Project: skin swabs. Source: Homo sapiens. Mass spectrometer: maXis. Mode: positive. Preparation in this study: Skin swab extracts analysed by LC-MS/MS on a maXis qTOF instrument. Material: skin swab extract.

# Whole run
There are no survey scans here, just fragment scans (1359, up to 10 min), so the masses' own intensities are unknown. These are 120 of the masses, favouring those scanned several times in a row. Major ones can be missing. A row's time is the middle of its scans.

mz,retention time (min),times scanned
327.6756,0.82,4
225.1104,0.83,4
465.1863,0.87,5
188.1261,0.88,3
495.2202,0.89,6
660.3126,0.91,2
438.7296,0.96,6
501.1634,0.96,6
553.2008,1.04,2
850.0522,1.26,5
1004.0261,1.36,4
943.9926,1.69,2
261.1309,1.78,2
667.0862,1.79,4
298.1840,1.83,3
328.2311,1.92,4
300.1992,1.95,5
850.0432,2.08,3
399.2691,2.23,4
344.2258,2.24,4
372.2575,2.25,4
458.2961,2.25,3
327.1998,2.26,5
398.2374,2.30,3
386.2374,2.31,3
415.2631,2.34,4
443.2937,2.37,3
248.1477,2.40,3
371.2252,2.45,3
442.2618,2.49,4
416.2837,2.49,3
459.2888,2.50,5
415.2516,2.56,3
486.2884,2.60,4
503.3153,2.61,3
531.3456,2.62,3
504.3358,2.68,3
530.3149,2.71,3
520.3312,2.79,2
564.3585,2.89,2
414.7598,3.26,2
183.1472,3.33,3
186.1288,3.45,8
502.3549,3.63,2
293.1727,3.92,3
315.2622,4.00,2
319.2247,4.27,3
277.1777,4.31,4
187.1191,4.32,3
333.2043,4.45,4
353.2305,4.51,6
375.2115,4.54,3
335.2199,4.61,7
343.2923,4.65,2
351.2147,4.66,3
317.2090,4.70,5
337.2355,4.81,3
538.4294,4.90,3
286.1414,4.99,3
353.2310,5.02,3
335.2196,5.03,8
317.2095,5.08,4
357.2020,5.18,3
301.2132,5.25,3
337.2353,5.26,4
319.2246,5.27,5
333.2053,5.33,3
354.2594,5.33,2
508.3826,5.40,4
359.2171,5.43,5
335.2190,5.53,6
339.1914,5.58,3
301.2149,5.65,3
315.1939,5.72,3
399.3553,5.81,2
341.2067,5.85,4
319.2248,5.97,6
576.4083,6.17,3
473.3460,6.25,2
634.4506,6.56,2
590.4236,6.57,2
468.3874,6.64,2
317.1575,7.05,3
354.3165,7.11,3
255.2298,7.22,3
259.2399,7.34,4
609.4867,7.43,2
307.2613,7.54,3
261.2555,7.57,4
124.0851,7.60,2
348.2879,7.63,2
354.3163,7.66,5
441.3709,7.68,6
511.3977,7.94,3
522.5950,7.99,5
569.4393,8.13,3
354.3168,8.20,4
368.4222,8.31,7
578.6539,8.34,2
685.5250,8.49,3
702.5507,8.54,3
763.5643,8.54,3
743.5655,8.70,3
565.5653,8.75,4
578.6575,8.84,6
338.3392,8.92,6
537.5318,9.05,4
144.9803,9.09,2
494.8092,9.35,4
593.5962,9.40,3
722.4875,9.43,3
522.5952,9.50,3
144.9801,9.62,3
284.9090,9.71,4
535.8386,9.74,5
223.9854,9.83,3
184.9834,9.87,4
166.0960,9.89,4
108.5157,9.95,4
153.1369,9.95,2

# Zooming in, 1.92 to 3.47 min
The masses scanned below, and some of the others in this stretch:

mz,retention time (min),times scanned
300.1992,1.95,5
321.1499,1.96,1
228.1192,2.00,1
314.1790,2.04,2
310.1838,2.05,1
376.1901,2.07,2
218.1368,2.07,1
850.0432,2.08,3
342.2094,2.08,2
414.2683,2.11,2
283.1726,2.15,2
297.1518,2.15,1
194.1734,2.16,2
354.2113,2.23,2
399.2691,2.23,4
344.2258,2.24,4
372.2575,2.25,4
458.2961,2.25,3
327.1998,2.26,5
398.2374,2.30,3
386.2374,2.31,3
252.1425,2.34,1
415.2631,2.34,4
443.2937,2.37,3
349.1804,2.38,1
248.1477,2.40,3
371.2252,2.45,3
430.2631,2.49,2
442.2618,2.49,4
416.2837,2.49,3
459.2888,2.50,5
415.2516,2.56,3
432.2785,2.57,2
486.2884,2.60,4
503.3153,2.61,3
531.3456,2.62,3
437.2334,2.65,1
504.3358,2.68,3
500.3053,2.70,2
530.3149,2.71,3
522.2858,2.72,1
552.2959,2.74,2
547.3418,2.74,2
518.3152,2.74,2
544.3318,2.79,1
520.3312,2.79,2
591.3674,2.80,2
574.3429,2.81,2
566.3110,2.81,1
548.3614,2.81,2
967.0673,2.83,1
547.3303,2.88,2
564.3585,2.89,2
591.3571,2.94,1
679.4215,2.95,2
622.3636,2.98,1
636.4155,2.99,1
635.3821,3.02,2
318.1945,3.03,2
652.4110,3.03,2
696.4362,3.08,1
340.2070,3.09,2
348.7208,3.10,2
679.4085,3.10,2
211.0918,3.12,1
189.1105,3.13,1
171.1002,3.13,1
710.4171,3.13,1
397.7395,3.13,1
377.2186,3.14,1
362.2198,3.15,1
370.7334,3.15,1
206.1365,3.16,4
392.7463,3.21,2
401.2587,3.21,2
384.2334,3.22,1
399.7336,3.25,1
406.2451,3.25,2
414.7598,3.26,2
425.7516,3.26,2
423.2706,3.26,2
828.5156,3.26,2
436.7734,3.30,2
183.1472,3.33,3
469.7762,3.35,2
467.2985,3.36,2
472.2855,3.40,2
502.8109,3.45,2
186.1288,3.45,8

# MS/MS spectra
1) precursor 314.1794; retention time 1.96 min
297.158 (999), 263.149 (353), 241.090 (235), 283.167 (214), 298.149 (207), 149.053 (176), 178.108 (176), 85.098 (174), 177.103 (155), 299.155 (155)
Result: Best ion formula, uncertain: C12H28NO8+. A better scan would help confirm this. Much of the strong signal is not assigned to this ion.

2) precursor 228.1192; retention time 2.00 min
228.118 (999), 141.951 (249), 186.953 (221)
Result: Best ion formula, uncertain: C9H19NNaO4+. Another ion of the same compound would help confirm this.

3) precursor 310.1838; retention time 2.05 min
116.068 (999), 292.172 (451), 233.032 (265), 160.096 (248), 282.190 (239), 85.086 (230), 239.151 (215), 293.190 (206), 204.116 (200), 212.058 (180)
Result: Ion formula C13H28NO7+; adduct and structure open. A better scan would help confirm this.

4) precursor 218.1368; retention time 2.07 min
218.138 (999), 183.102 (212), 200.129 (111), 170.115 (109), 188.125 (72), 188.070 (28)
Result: Best ion formula, uncertain: C10H20NO4+.
Peak formulas, by exact mass: 183.102 C10H15O3+ (H2O + NH3 lost); 200.129 C10H18NO3+ (H2O lost); 218.138 C10H20NO4+ (precursor)

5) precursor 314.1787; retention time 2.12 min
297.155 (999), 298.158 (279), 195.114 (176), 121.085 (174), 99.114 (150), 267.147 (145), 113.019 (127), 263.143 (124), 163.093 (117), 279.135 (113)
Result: Ion formula C12H28NO8+; adduct and structure open. A better scan would help confirm this.

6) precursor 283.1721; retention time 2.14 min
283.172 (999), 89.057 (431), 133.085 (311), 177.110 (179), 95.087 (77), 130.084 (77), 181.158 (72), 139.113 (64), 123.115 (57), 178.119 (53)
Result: Ion formula C12H27O7+; adduct and structure open. A better scan would help confirm this.

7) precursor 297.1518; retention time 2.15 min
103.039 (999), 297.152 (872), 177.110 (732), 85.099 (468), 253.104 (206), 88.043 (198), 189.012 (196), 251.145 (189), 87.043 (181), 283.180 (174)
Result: Precursor loses CH2O2 to 251.145. Small ions: 87.043 C4H7O2+, 85.099 C6H13+. Ranked ion formulas (unconfirmed): C12H25O8+, score 0.13.

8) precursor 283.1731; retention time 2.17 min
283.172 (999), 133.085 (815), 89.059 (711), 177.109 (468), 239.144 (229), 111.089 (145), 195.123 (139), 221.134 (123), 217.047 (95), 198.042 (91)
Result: Tentatively Hexaethylene glycol, OCCOCCOCCOCCOCCOCCO or a related isomer (C12H26O7, [M+H]+). A better scan would help confirm this.
Chance of each structure for C12H26O7 [M+H]+: Hexaethylene glycol, OCCOCCOCCOCCOCCOCCO 35%; not listed 65%
Peak formulas, by exact mass: 89.059 C4H9O2+ (C8H18O5 lost); 133.085 C6H13O3+ (C6H14O4 lost); 195.123 C8H19O5+ (C4H8O2 lost); 283.172 C12H27O7+ (precursor)

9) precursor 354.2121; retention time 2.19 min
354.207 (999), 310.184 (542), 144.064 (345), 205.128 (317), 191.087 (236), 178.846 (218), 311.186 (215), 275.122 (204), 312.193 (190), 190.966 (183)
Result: Ion formula C15H32NO8+; adduct and structure open. A better scan would help confirm this.

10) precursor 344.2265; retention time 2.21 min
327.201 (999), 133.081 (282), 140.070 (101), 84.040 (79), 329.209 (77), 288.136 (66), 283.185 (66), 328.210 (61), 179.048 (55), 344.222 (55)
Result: [M+NH4]+ of C14H30O8: heptaethylene glycol, OCCOCCOCCOCCOCCOCCOCCO. A better scan would help confirm this.
Chance of each structure for C14H30O8 [M+NH4]+: heptaethylene glycol, OCCOCCOCCOCCOCCOCCOCCO 91%; not listed 9%
Peak formulas, by exact mass: 327.201 C14H31O8+ (NH3 lost)

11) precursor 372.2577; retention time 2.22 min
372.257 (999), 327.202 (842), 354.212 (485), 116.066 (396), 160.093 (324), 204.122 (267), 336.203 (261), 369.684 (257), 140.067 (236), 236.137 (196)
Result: Precursor loses C2H7N to 327.202.

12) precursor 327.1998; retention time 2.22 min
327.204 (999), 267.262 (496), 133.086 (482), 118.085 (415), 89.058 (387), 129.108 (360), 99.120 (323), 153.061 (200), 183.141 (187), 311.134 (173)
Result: Appears at about the same time as scan 10, and together they fit one molecule, C14H30O8, as [M+NH4]+ there and [M+H]+ here. The ion is then C14H31O8+.

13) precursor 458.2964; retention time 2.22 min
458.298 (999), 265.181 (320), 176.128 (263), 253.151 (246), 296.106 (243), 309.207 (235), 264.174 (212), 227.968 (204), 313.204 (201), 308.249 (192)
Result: Best ion formula, uncertain: C20H44NO10+. A better scan would help confirm this.

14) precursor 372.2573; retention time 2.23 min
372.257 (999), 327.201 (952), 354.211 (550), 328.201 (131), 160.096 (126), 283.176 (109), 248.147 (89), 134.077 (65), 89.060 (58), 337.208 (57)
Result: Precursor loses C2H7N to 327.201. Small ions: 89.060 C4H9O2+.

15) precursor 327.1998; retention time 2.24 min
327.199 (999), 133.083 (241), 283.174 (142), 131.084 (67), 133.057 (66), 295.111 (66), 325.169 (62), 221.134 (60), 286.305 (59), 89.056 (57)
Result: Appears at about the same time as scan 10, and together they fit one molecule, C14H30O8, as [M+NH4]+ there and [M+H]+ here. That would make the ion C14H31O8+.

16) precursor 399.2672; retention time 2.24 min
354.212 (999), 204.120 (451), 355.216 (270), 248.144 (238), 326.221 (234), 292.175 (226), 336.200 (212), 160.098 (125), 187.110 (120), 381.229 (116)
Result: Precursor loses C2H7N to 354.212.

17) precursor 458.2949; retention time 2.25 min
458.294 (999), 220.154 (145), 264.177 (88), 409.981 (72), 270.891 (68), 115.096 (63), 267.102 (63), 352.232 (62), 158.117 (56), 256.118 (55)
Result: C20H44NO10+; most likely C20H43NO10 as [M+H]+. No structure assigned. A better scan would help confirm this.
Chance of each structure for C20H43NO10 [M+H]+: OCCOCCOCCOCCNCCOCCOCCOCCOCCOCCO 19%; not listed 81%
Peak formulas, by exact mass: 158.117 C8H16NO2+; 220.154 C10H22NO4+; 264.177 C12H26NO5+ (C8H18O5 lost); 352.232 C16H34NO7+ (C4H10O3 lost); 458.294 C20H44NO10+ (precursor)

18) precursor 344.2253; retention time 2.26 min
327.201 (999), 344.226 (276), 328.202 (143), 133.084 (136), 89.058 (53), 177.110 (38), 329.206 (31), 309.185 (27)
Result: [M+NH4]+ of C14H30O8: heptaethylene glycol, OCCOCCOCCOCCOCCOCCOCCO. A better scan would help confirm this.
Chance of each structure for C14H30O8 [M+NH4]+: heptaethylene glycol, OCCOCCOCCOCCOCCOCCOCCO 91%; not listed 9%
Peak formulas, by exact mass: 89.058 C4H9O2+ (piece *CCOCCO); 327.201 C14H31O8+ (NH3 lost); 344.226 C14H34NO8+ (precursor)

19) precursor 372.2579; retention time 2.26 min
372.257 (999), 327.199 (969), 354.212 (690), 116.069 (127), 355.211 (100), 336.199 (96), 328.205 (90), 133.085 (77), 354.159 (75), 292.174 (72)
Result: Best ion formula, uncertain: C16H38NO8+. The call may need more than this one scan.
Peak formulas, by exact mass: 133.085 C6H13O3+; 292.174 C13H26NO6+; 327.199 C14H31O8+ (C2H7N lost); 372.257 C16H38NO8+ (precursor)

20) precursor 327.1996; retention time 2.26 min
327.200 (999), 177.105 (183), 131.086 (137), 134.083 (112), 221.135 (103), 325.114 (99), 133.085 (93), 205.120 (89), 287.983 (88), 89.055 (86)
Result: Appears at about the same time as scan 10, and the two masses fit one molecule, C14H30O8, as [M+NH4]+ there and [M+H]+ here. The ion is then C14H31O8+.

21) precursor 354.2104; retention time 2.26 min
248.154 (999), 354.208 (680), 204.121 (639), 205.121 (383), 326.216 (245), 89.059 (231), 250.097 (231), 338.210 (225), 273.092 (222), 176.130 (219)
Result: Ion formula C15H32NO8+; adduct and structure open. A better scan would help confirm this. Much of the strong signal is not assigned to this ion.

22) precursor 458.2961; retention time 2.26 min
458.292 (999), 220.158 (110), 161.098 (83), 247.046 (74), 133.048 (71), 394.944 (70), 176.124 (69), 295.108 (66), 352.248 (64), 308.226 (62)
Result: Best ion formula, uncertain: C20H44NO10+. A better scan would help confirm this.

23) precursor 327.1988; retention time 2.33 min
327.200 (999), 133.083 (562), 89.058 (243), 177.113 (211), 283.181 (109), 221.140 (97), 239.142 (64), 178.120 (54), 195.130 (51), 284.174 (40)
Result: Comes out with scan 10, and together they fit one molecule, C14H30O8, as [M+NH4]+ there and [M+H]+ here. That would make the ion C14H31O8+.

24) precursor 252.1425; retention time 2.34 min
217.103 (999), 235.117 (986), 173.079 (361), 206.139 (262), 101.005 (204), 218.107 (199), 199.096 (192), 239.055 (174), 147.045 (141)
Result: Precursor loses NH3 to 235.117, H2O + NH3 to 217.103, CH2O2 to 206.139.

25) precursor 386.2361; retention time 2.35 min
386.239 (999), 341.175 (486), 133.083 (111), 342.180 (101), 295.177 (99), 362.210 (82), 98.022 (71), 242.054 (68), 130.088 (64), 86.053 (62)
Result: Best ion formula, uncertain: C20H33N3NaO3+. A better scan would help confirm this.

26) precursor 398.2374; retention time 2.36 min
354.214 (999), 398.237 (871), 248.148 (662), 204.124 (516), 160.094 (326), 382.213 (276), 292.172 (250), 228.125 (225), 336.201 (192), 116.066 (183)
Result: C17H36NO9+; most likely C17H35NO9 as [M+H]+. No structure assigned. A better scan would help confirm this.
Chance of each structure for C17H35NO9 [M+H]+: O=CN(CCOCCOCCOCCO)CCOCCOCCOCCO (in silico) 10%; not listed 90%
Peak formulas, by exact mass: 204.124 C9H18NO4+ (C8H18O5 lost); 248.148 C11H22NO5+ (C6H14O4 lost); 336.201 C15H30NO7+ (C2H6O2 lost); 354.214 C15H32NO8+ (C2H4O lost); 398.237 C17H36NO9+ (precursor)

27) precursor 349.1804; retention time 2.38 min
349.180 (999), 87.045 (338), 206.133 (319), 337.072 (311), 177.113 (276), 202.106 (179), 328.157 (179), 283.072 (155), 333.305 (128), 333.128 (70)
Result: Best ion formula, uncertain: C14H30NaO8+. Another ion of the same compound would help confirm this.

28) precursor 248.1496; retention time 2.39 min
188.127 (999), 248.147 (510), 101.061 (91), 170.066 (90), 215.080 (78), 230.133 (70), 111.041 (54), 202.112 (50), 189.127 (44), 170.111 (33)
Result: C11H22NO5+; most likely C11H21NO5 as [M+H]+. No structure assigned. A better scan would help confirm this.
Peak formulas, by exact mass: 101.061 C5H9O2+ (C6H13NO3 lost); 188.127 C9H18NO3+ (C2H4O2 lost); 248.147 C11H22NO5+ (precursor)

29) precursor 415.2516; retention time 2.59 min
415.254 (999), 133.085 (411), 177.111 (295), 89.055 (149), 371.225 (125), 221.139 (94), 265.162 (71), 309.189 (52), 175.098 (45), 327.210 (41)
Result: [M+H]+ of C18H38O10, probably Nonaethylene glycol, OCCOCCOCCOCCOCCOCCOCCOCCOCCO.
Chance of each structure for C18H38O10 [M+H]+: Nonaethylene glycol, OCCOCCOCCOCCOCCOCCOCCOCCOCCO 81%; not listed 19%
Peak formulas, by exact mass: 133.085 C6H13O3+ (piece *CCOCCOCCO); 175.098 C8H15O4+; 177.111 C8H17O4+ (piece *CCOCCOCCOCCO); 221.139 C10H21O5+ (piece *CCOCCOCCOCCOCCO); 265.162 C12H25O6+ (piece *CCOCCOCCOCCOCCOCCO); 309.189 C14H29O7+ (piece *CCOCCOCCOCCOCCOCCOCCO); 371.225 C16H35O9+ (C2H4O lost); 415.254 C18H39O10+ (precursor)

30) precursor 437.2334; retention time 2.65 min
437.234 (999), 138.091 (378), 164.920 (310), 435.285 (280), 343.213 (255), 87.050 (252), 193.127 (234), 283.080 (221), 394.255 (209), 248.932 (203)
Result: Elutes with scan 29, and together they fit one molecule, C18H38O10, as [M+H]+ there and [M+Na]+ here. That would make the ion C18H38NaO10+.

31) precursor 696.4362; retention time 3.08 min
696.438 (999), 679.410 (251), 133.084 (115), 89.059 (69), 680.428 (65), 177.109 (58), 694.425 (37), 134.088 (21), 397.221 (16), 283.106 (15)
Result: [M+NH4]+ of C30H62O16: HO-PEG15-OH, OCCOCCOCCOCCOCCOCCOCCOCCOCCOCCOCCOCCOCCOCCOCCO. Likely class: Organooxygen compounds.
Chance of each structure for C30H62O16 [M+NH4]+: HO-PEG15-OH, OCCOCCOCCOCCOCCOCCOCCOCCOCCOCCOCCOCCOCCOCCOCCO 100%; not listed 0%
Peak formulas, by exact mass: 89.059 C4H9O2+ (piece *CCOCCO); 133.084 C6H13O3+ (piece *CCOCCOCCO); 679.410 C30H63O16+ (NH3 lost); 696.438 C30H66NO16+ (precursor)

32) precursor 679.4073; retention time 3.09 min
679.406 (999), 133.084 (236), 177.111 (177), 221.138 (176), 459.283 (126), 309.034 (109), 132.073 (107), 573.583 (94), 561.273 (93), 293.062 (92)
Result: Comes out with scan 31, and together they fit one molecule, C30H62O16, as [M+NH4]+ there and [M+H]+ here. That would make the ion C30H63O16+.

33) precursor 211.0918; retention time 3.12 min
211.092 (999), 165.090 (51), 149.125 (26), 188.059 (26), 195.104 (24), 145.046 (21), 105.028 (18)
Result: Ion formula C9H16NaO4+; adduct and structure open. Another ion of the same compound would help confirm this.

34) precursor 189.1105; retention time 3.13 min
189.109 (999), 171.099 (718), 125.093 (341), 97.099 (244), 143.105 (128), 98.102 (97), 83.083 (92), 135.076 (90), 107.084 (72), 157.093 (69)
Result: C9H16O4, seen as [M+H]+. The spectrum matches Azelaic acid, O=C(O)CCCCCCCC(=O)O (MSI level 2). Shorthand FA 9:1;O2.
Peak formulas, by exact mass: 107.084 C8H11+; 143.105 C8H15O2+ (CH2O2 lost); 171.099 C9H15O3+ (H2O lost)

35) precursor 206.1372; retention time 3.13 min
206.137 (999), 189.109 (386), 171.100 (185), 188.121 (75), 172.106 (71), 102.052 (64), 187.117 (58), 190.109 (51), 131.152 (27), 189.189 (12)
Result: Ion formula C9H20NO4+; adduct and structure open. A better scan would help confirm this.

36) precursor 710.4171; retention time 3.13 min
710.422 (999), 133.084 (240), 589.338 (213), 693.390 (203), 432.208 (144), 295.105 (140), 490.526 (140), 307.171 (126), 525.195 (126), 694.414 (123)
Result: Precursor loses NH3 to 693.390.

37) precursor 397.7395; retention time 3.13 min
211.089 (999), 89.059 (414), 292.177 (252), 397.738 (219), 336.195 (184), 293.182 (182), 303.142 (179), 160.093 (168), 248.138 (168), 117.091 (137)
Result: Small ions: 89.059 C4H9O2+. Commonly read as 89.059 (polyethylene glycol unit), though other structures fit.

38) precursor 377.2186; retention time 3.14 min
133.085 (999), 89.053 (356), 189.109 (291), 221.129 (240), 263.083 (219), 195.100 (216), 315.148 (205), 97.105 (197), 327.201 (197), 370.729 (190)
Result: Ion formula C18H33O8+; adduct and structure open. A better scan would help confirm this. Much of the strong signal is not assigned to this ion.

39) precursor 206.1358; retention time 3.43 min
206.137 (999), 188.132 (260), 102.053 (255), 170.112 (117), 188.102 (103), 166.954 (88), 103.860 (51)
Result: Ion formula C9H20NO4+; adduct and structure open.

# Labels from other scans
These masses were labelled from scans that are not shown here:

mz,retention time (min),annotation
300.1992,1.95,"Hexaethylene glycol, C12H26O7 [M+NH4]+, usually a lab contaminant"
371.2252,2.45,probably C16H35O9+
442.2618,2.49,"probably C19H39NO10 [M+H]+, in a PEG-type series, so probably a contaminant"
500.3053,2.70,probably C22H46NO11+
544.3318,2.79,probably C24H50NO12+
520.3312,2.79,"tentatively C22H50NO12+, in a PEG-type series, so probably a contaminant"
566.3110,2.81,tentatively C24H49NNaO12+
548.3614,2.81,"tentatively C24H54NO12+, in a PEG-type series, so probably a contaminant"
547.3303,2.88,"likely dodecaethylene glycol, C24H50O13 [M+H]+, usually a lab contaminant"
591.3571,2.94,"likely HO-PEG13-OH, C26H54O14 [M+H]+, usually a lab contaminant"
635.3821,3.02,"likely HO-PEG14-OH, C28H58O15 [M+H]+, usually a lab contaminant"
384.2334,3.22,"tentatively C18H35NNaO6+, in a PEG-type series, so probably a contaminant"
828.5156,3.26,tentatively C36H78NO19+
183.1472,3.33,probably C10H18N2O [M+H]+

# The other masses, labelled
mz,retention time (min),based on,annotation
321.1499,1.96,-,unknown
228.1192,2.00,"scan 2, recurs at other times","tentatively C9H19NNaO4+ (perhaps background, or a peak's tail)"
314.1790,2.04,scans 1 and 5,tentatively C12H28NO8+ (the spectrum may be mixed)
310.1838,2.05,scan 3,"probably C13H28NO7+, in a PEG-type series, so probably a contaminant"
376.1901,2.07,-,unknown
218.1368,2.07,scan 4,tentatively C10H20NO4+
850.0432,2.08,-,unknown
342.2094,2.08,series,"likely an ethoxylated polymer, in a series 44.026 Da apart in neutral mass"
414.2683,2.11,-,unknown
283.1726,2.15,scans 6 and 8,"tentatively Hexaethylene glycol or an isomer, C12H26O7 [M+H]+, usually a lab contaminant"
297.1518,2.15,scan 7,unknown
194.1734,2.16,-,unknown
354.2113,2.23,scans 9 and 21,"probably C15H32NO8+, in a PEG-type series, so probably a contaminant"
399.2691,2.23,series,"likely an ethoxylated polymer, in a series 44.026 Da apart in neutral mass"
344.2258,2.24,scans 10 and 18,"likely heptaethylene glycol, C14H30O8 [M+NH4]+, usually a lab contaminant"
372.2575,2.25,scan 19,"tentatively C16H38NO8+, in a PEG-type series, so probably a contaminant"
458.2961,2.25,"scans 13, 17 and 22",probably C20H43NO10 [M+H]+
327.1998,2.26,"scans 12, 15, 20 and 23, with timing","probably [M+H]+ of the molecule that gives 344.2258 (likely heptaethylene glycol), usually a lab contaminant"
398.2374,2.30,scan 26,"probably C17H35NO9 [M+H]+, in a PEG-type series, so probably a contaminant"
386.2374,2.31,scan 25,tentatively C20H33N3NaO3+
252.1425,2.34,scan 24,unknown
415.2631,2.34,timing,"probably [M+NH4]+ of the molecule that gives 398.2374 (C17H35NO9), in a PEG-type series, so probably a contaminant"
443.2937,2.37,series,"likely an ethoxylated polymer, in a series 44.026 Da apart in neutral mass"
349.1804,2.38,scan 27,tentatively C14H30NaO8+
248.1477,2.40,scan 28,probably C11H21NO5 [M+H]+
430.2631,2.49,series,"likely an ethoxylated polymer, in a series 44.026 Da apart in neutral mass"
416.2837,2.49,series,"likely an ethoxylated polymer, in a series 44.026 Da apart in neutral mass"
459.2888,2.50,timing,"probably [M+NH4]+ of the molecule that gives 442.2618 (C19H39NO10), in a PEG-type series, so probably a contaminant"
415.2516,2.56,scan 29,"likely Nonaethylene glycol, C18H38O10 [M+H]+, usually a lab contaminant"
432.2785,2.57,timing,"probably [M+NH4]+ of the molecule that gives 415.2516 (likely Nonaethylene glycol), usually a lab contaminant"
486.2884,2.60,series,"likely an ethoxylated polymer, in a series 44.026 Da apart in neutral mass"
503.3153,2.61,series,"likely an ethoxylated polymer, in a series 44.026 Da apart in neutral mass"
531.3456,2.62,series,"likely an ethoxylated polymer, in a series 44.026 Da apart in neutral mass"
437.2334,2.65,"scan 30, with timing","probably [M+Na]+ of the molecule that gives 415.2516 (likely Nonaethylene glycol), usually a lab contaminant"
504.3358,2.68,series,"likely an ethoxylated polymer, in a series 44.026 Da apart in neutral mass"
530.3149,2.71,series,"likely an ethoxylated polymer, in a series 44.026 Da apart in neutral mass"
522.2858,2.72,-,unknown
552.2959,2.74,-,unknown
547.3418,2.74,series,"likely an ethoxylated polymer, in a series 44.026 Da apart in neutral mass"
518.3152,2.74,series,"likely an ethoxylated polymer, in a series 44.026 Da apart in neutral mass"
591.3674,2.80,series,"likely an ethoxylated polymer, in a series 44.026 Da apart in neutral mass"
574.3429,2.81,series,"likely an ethoxylated polymer, in a series 44.026 Da apart in neutral mass"
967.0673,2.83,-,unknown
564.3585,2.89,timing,"probably [M+NH4]+ of the molecule that gives 547.3303 (likely dodecaethylene glycol), usually a lab contaminant"
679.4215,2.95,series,"likely an ethoxylated polymer, in a series 44.026 Da apart in neutral mass"
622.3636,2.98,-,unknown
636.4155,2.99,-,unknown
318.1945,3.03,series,"likely an ethoxylated polymer, in a series 44.026 Da apart in neutral mass"
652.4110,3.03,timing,"probably [M+NH4]+ of the molecule that gives 635.3821 (likely HO-PEG14-OH), usually a lab contaminant"
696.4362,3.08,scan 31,"HO-PEG15-OH, C30H62O16 [M+NH4]+, usually a lab contaminant"
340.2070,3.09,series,"likely an ethoxylated polymer, in a series 44.026 Da apart in neutral mass"
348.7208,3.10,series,"likely an ethoxylated polymer, in a series 44.026 Da apart in neutral mass"
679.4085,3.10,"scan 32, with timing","probably [M+H]+ of the molecule that gives 696.4362 (HO-PEG15-OH), usually a lab contaminant"
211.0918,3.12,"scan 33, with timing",probably [M+Na]+ of the molecule that gives 189.1105 (putatively Azelaic acid)
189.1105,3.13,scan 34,"putatively Azelaic acid, C9H16O4 [M+H]+"
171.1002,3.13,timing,probably [M+H-H2O]+ of the molecule that gives 189.1105 (putatively Azelaic acid)
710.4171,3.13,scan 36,unknown
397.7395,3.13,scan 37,unknown
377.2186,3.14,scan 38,probably C18H33O8+ (the spectrum may be mixed)
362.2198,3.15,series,"likely an ethoxylated polymer, in a series 44.026 Da apart in neutral mass"
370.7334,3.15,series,"likely an ethoxylated polymer, in a series 44.026 Da apart in neutral mass"
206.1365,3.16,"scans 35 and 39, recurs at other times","probably C9H20NO4+ (perhaps background, or a peak's tail)"
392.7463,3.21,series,"likely an ethoxylated polymer, in a series 44.026 Da apart in neutral mass"
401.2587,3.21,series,"likely an ethoxylated polymer, in a series 44.026 Da apart in neutral mass"
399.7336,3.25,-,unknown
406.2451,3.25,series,"likely an ethoxylated polymer, in a series 44.026 Da apart in neutral mass"
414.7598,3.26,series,"likely an ethoxylated polymer, in a series 44.026 Da apart in neutral mass"
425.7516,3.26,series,"likely an ethoxylated polymer, in a series 44.026 Da apart in neutral mass"
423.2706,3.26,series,"likely an ethoxylated polymer, in a series 44.026 Da apart in neutral mass"
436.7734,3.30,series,"likely an ethoxylated polymer, in a series 44.026 Da apart in neutral mass"
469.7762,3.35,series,"likely an ethoxylated polymer, in a series 44.026 Da apart in neutral mass"
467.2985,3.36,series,"likely an ethoxylated polymer, in a series 44.026 Da apart in neutral mass"
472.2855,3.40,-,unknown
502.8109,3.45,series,"likely an ethoxylated polymer, in a series 44.026 Da apart in neutral mass"
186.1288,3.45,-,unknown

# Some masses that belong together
- At 2.24 min, 2 masses probably come from one molecule, likely heptaethylene glycol (C14H30O8), usually a lab contaminant: 344.2258 [M+NH4]+ and 327.1998 [M+H]+.
- At 2.30 min, 2 masses probably come from one molecule, C17H35NO9, in a PEG-type series, so probably a contaminant: 398.2374 [M+H]+ and 415.2631 [M+NH4]+.
- At 2.49 min, 2 masses probably come from one molecule, C19H39NO10, in a PEG-type series, so probably a contaminant: 442.2618 [M+H]+ and 459.2888 [M+NH4]+.
- At 2.56 min, 3 masses probably come from one molecule, likely Nonaethylene glycol (C18H38O10), usually a lab contaminant: 415.2516 [M+H]+, 437.2334 [M+Na]+ and 432.2785 [M+NH4]+.
- At 2.88 min, 2 masses probably come from one molecule, likely dodecaethylene glycol (C24H50O13), usually a lab contaminant: 547.3303 [M+H]+ and 564.3585 [M+NH4]+.
- At 3.02 min, 2 masses probably come from one molecule, likely HO-PEG14-OH (C28H58O15), usually a lab contaminant: 635.3821 [M+H]+ and 652.4110 [M+NH4]+.
- At 3.08 min, 2 masses probably come from one molecule, HO-PEG15-OH (C30H62O16), usually a lab contaminant: 696.4362 [M+NH4]+ and 679.4085 [M+H]+.
- At 3.13 min, 3 masses probably come from one molecule, putatively Azelaic acid (C9H16O4): 189.1105 [M+H]+, 211.0918 [M+Na]+ and 171.1002 [M+H-H2O]+.